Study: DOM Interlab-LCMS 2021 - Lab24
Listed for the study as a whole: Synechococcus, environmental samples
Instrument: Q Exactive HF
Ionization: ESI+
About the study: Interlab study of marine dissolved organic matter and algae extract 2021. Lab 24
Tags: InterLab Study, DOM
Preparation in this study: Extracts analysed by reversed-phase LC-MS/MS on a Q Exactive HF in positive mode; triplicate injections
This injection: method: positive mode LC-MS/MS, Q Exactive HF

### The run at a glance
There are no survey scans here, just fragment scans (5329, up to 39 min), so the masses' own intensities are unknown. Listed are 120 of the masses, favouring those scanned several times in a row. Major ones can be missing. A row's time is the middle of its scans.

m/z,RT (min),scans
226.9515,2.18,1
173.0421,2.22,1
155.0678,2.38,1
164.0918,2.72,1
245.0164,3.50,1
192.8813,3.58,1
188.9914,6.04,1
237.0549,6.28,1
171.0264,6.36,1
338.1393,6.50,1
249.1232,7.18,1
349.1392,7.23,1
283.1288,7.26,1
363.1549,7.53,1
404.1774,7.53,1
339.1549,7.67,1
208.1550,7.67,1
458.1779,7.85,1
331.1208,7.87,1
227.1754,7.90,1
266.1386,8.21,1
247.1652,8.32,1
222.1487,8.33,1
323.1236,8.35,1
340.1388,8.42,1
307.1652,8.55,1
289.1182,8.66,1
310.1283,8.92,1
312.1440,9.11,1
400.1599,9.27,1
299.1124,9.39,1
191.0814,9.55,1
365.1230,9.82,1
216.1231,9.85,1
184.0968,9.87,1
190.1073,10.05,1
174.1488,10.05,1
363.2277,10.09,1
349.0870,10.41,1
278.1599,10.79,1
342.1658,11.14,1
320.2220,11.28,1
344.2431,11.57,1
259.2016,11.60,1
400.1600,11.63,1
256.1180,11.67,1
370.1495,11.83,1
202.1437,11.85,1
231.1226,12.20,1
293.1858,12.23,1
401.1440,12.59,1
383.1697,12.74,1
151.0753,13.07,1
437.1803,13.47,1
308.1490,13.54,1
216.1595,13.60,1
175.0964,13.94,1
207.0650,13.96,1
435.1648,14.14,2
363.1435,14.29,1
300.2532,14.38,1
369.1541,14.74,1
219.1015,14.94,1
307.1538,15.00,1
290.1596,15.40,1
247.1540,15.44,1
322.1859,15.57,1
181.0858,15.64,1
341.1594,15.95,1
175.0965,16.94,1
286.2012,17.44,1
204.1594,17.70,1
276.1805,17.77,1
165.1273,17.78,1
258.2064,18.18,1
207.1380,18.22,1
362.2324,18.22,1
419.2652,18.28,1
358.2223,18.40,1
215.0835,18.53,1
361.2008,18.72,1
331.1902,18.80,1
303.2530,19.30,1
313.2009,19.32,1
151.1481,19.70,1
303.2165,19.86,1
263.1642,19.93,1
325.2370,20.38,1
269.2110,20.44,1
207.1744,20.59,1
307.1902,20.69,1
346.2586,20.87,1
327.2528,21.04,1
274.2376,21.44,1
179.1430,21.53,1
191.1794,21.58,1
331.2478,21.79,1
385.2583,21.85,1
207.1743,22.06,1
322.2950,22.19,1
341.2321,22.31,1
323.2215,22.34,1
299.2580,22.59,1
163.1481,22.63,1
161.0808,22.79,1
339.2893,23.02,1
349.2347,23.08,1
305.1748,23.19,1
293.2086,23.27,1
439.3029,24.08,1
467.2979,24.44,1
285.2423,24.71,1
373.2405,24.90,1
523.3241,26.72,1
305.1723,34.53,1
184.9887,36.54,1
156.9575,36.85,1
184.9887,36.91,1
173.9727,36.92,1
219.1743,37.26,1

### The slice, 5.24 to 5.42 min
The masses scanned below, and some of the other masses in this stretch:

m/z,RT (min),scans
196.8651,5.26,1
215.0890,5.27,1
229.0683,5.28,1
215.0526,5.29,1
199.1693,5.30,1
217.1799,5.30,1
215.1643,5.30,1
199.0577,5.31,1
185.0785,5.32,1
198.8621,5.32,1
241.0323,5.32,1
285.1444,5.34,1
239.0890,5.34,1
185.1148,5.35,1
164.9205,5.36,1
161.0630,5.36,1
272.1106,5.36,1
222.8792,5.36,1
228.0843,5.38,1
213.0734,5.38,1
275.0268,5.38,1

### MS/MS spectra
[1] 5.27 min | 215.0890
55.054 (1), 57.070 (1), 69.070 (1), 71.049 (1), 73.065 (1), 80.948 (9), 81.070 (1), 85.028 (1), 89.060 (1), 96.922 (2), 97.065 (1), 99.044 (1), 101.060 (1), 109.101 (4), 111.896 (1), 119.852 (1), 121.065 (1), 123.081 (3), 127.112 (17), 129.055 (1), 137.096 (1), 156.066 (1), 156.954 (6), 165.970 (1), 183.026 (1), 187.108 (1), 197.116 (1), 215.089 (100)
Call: Tentative composition C8H16NaO5+. This spectrum alone may not be enough to confirm it. Confidence 0.74.
Peaks: 55.054 C4H7+; 57.070 C4H9+; 69.070 C5H9+; 71.049 C4H7O+; 73.065 C4H9O+; 81.070 C6H9+; 85.028 C4H5O2+; 89.060 C4H9O2+; 97.065 C6H9O+; 99.044 C5H7O2+; 101.060 C5H9O2+; 121.065 C8H9O+; 123.081 C8H11O+; 129.055 C6H9O3+; 215.089 C8H16NaO5+ precursor

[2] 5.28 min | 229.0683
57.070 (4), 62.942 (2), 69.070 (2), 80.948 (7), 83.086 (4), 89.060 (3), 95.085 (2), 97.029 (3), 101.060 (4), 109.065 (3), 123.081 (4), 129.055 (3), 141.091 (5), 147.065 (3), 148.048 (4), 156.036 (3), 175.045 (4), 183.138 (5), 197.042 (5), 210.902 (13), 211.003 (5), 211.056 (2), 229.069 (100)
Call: C8H14NaO6+; most likely C8H14O6 as [M+Na]+. No structure assigned.

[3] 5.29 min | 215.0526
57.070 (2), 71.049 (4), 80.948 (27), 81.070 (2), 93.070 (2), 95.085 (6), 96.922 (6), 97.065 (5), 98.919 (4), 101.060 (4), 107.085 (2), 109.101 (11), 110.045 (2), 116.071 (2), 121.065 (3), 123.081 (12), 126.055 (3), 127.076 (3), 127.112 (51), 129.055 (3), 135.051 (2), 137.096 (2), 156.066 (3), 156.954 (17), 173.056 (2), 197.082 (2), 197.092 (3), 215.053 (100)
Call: Tentative composition C7H12NaO6+.

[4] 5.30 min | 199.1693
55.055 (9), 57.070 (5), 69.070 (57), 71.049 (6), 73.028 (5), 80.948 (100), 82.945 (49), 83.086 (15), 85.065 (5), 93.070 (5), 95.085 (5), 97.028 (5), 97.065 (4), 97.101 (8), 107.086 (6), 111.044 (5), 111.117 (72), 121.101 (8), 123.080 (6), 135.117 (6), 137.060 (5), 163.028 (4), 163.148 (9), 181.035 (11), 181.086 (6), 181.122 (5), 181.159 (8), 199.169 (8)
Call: Ion formula C12H23O2+; adduct and structure open.

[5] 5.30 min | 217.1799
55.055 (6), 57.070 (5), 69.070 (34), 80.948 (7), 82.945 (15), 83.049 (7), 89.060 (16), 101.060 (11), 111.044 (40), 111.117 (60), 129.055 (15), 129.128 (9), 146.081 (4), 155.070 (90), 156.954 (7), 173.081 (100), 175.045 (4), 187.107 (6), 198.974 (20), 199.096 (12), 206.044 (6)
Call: C12H25O3+; most likely C12H24O3 as [M+H]+. No structure assigned.

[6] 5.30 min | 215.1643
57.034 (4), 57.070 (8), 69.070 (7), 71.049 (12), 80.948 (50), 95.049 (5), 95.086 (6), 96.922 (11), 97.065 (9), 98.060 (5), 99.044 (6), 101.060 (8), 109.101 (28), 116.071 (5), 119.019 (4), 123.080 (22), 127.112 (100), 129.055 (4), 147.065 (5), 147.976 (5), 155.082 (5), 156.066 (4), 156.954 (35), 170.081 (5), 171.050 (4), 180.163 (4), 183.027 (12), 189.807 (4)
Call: Tentative composition C12H23O3+. Confidence 0.59.
Peaks: 57.034 C3H5O+; 57.070 C4H9+; 69.070 C5H9+; 71.049 C4H7O+; 95.049 C6H7O+; 95.086 C7H11+; 97.065 C6H9O+; 99.044 C5H7O2+; 101.060 C5H9O2+; 109.101 C8H13+; 127.112 C8H15O+ (loss of C4H8O2); 129.055 C6H9O3+ (loss of C6H14)

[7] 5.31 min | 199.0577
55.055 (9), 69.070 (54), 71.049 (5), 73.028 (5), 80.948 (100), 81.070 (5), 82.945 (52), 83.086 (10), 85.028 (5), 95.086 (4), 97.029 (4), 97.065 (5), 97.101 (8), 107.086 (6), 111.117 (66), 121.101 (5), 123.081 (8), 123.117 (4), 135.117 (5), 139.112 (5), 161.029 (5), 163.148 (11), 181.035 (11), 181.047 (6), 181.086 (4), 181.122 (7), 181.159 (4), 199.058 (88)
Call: Tentative composition C7H12NaO5+. Some main peaks are unassigned, so the spectrum may be mixed.

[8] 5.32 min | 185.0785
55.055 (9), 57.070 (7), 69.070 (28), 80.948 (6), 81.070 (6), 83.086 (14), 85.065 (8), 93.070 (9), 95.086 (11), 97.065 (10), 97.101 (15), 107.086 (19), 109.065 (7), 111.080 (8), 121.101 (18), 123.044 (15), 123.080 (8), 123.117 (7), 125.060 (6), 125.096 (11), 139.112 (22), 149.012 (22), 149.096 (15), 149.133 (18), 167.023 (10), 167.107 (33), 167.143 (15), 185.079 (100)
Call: Tentative composition C7H14NaO4+.

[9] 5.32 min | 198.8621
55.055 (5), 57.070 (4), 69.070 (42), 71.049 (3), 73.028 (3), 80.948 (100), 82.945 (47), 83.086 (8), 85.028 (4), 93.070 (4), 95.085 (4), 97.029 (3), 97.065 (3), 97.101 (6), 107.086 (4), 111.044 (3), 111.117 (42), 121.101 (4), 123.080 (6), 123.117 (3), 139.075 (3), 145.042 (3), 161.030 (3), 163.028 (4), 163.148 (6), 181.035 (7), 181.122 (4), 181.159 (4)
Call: No confident match or formula.

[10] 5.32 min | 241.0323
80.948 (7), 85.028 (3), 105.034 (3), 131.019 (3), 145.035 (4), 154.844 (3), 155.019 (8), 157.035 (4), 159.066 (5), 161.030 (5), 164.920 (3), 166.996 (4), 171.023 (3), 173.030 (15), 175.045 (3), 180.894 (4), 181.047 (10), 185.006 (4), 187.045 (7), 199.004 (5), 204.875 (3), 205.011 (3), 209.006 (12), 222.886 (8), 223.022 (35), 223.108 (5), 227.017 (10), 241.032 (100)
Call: Neutral losses: H2O to 223.022, CH4O to 209.006. Fragments with one fitting formula: 85.028 C4H5O2+.

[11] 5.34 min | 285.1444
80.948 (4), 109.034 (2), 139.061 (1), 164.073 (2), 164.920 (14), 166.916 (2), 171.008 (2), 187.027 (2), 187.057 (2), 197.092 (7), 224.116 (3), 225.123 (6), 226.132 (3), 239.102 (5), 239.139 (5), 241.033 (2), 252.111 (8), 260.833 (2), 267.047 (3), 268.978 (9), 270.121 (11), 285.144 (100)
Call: Tentative composition C13H21N2O5+. Confidence 0.67.
Peaks: 139.061 C4H11O5+; 197.092 C9H13N2O3+ (loss of C4H8O2); 224.116 C11H16N2O3+•; 225.123 C11H17N2O3+ (loss of C2H4O2); 226.132 C11H18N2O3+•; 239.102 C11H15N2O4+ (loss of C2H6O); 239.139 C12H19N2O3+ (loss of CH2O2); 252.111 C12H16N2O4+•; 270.121 C12H18N2O5+•; 285.144 C13H21N2O5+ precursor

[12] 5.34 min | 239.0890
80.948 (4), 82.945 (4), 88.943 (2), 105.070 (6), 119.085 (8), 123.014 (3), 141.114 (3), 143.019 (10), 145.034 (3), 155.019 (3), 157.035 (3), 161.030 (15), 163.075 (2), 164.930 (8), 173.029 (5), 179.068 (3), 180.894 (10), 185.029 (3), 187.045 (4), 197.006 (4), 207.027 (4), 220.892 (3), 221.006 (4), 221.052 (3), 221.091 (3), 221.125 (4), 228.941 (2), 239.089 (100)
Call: Tentative composition C10H16NaO5+. This ion alone may not settle the call.

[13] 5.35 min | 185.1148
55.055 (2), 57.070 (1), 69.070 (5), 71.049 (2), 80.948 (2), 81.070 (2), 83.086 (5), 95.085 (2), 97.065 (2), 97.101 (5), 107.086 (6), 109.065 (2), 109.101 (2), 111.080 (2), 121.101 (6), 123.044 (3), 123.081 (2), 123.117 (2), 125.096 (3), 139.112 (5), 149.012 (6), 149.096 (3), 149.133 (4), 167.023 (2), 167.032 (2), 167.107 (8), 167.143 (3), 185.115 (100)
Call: Tentative composition C8H18NaO3+. A better scan would help confirm this.

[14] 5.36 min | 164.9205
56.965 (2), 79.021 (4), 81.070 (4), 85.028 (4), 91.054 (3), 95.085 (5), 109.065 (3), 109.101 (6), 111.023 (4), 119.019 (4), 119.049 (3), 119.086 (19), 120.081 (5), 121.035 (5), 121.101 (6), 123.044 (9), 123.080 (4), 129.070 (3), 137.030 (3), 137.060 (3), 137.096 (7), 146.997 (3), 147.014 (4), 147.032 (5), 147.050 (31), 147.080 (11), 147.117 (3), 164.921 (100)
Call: Not annotated.

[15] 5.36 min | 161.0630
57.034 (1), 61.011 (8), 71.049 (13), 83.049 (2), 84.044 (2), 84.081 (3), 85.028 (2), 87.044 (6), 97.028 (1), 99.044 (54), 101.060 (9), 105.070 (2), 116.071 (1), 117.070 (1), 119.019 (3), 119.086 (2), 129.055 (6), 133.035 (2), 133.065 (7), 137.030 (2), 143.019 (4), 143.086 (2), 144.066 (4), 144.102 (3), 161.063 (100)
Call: Tentative composition C7H13O2S+. This spectrum alone may not be enough to confirm it. Confidence 0.70.
Peaks: 61.011 C2H5S+; 71.049 C4H7O+ (loss of C3H6OS); 87.044 C4H7O2+ (loss of C3H6S); 99.044 C5H7O2+ (loss of C2H6S); 101.060 C5H9O2+ (loss of C2H4S); 161.063 C7H13O2S+ precursor

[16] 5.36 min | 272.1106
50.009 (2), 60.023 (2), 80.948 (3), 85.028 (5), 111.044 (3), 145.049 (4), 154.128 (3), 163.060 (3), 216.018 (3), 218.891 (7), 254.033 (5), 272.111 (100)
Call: Ion formula C10H19NNaO6+; adduct and structure open. This ion alone may not settle the call.

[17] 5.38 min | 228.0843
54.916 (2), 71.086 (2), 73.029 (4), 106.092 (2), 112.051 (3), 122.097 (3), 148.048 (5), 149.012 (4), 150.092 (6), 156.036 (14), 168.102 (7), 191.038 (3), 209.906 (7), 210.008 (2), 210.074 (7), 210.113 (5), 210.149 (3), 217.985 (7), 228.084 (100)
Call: Tentative composition C8H15NNaO5+. This spectrum alone may not be enough to confirm it.

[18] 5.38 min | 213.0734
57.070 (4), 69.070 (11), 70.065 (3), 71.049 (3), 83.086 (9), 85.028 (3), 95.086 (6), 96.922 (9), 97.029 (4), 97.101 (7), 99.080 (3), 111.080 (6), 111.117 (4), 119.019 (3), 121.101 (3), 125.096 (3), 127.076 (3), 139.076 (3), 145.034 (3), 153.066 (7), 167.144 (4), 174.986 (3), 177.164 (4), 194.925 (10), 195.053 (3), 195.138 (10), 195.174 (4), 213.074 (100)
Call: Fragments with one fitting formula: 153.066 C7H9N2O2+, 127.076 C7H11O2+, 111.080 C7H11O+, 99.080 C6H11O+, 85.028 C4H5O2+, 83.086 C6H11+, 71.049 C4H7O+, 70.065 C4H8N+, 69.070 C5H9+, 57.070 C4H9+. Commonly read as 70.065 (proline immonium), though other structures fit.

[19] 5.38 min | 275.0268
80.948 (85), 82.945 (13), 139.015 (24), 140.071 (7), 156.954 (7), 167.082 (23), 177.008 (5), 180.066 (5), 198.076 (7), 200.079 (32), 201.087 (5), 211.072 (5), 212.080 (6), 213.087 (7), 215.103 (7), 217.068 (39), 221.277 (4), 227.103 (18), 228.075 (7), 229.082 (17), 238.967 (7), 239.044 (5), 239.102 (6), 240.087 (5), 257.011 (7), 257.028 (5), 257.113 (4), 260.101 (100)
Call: Unassigned.

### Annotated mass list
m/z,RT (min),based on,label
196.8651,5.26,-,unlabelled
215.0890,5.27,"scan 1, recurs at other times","tentatively C8H16NaO5+ (perhaps background, or a peak's tail)"
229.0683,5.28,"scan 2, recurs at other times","probably C8H14O6 [M+Na]+ (perhaps background, or a peak's tail)"
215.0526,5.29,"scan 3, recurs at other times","tentatively C7H12NaO6+ (perhaps background, or a peak's tail)"
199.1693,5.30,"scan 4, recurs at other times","probably C12H23O2+ (perhaps background, or a peak's tail)"
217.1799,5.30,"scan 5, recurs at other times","probably C12H24O3 [M+H]+ (perhaps background, or a peak's tail)"
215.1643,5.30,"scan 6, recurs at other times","tentatively C12H23O3+ (perhaps background, or a peak's tail)"
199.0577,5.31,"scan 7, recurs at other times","tentatively C7H12NaO5+ (the spectrum may be mixed) (perhaps background, or a peak's tail)"
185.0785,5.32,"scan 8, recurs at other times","tentatively C7H14NaO4+ (perhaps background, or a peak's tail)"
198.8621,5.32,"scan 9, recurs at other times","unlabelled (perhaps background, or a peak's tail)"
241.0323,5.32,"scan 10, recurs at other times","unlabelled (perhaps background, or a peak's tail)"
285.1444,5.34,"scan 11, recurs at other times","tentatively C13H21N2O5+ (perhaps background, or a peak's tail)"
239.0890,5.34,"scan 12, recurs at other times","tentatively C10H16NaO5+ (perhaps background, or a peak's tail)"
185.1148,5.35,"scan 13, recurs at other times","tentatively C8H18NaO3+ (perhaps background, or a peak's tail)"
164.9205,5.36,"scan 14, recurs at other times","unlabelled (perhaps background, or a peak's tail)"
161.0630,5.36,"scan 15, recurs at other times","tentatively C7H13O2S+ (perhaps background, or a peak's tail)"
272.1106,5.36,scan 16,probably C10H19NNaO6+
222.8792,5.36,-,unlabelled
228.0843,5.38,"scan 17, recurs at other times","tentatively C8H15NNaO5+ (perhaps background, or a peak's tail)"
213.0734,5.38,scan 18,unlabelled
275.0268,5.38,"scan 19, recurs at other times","unlabelled (perhaps background, or a peak's tail)"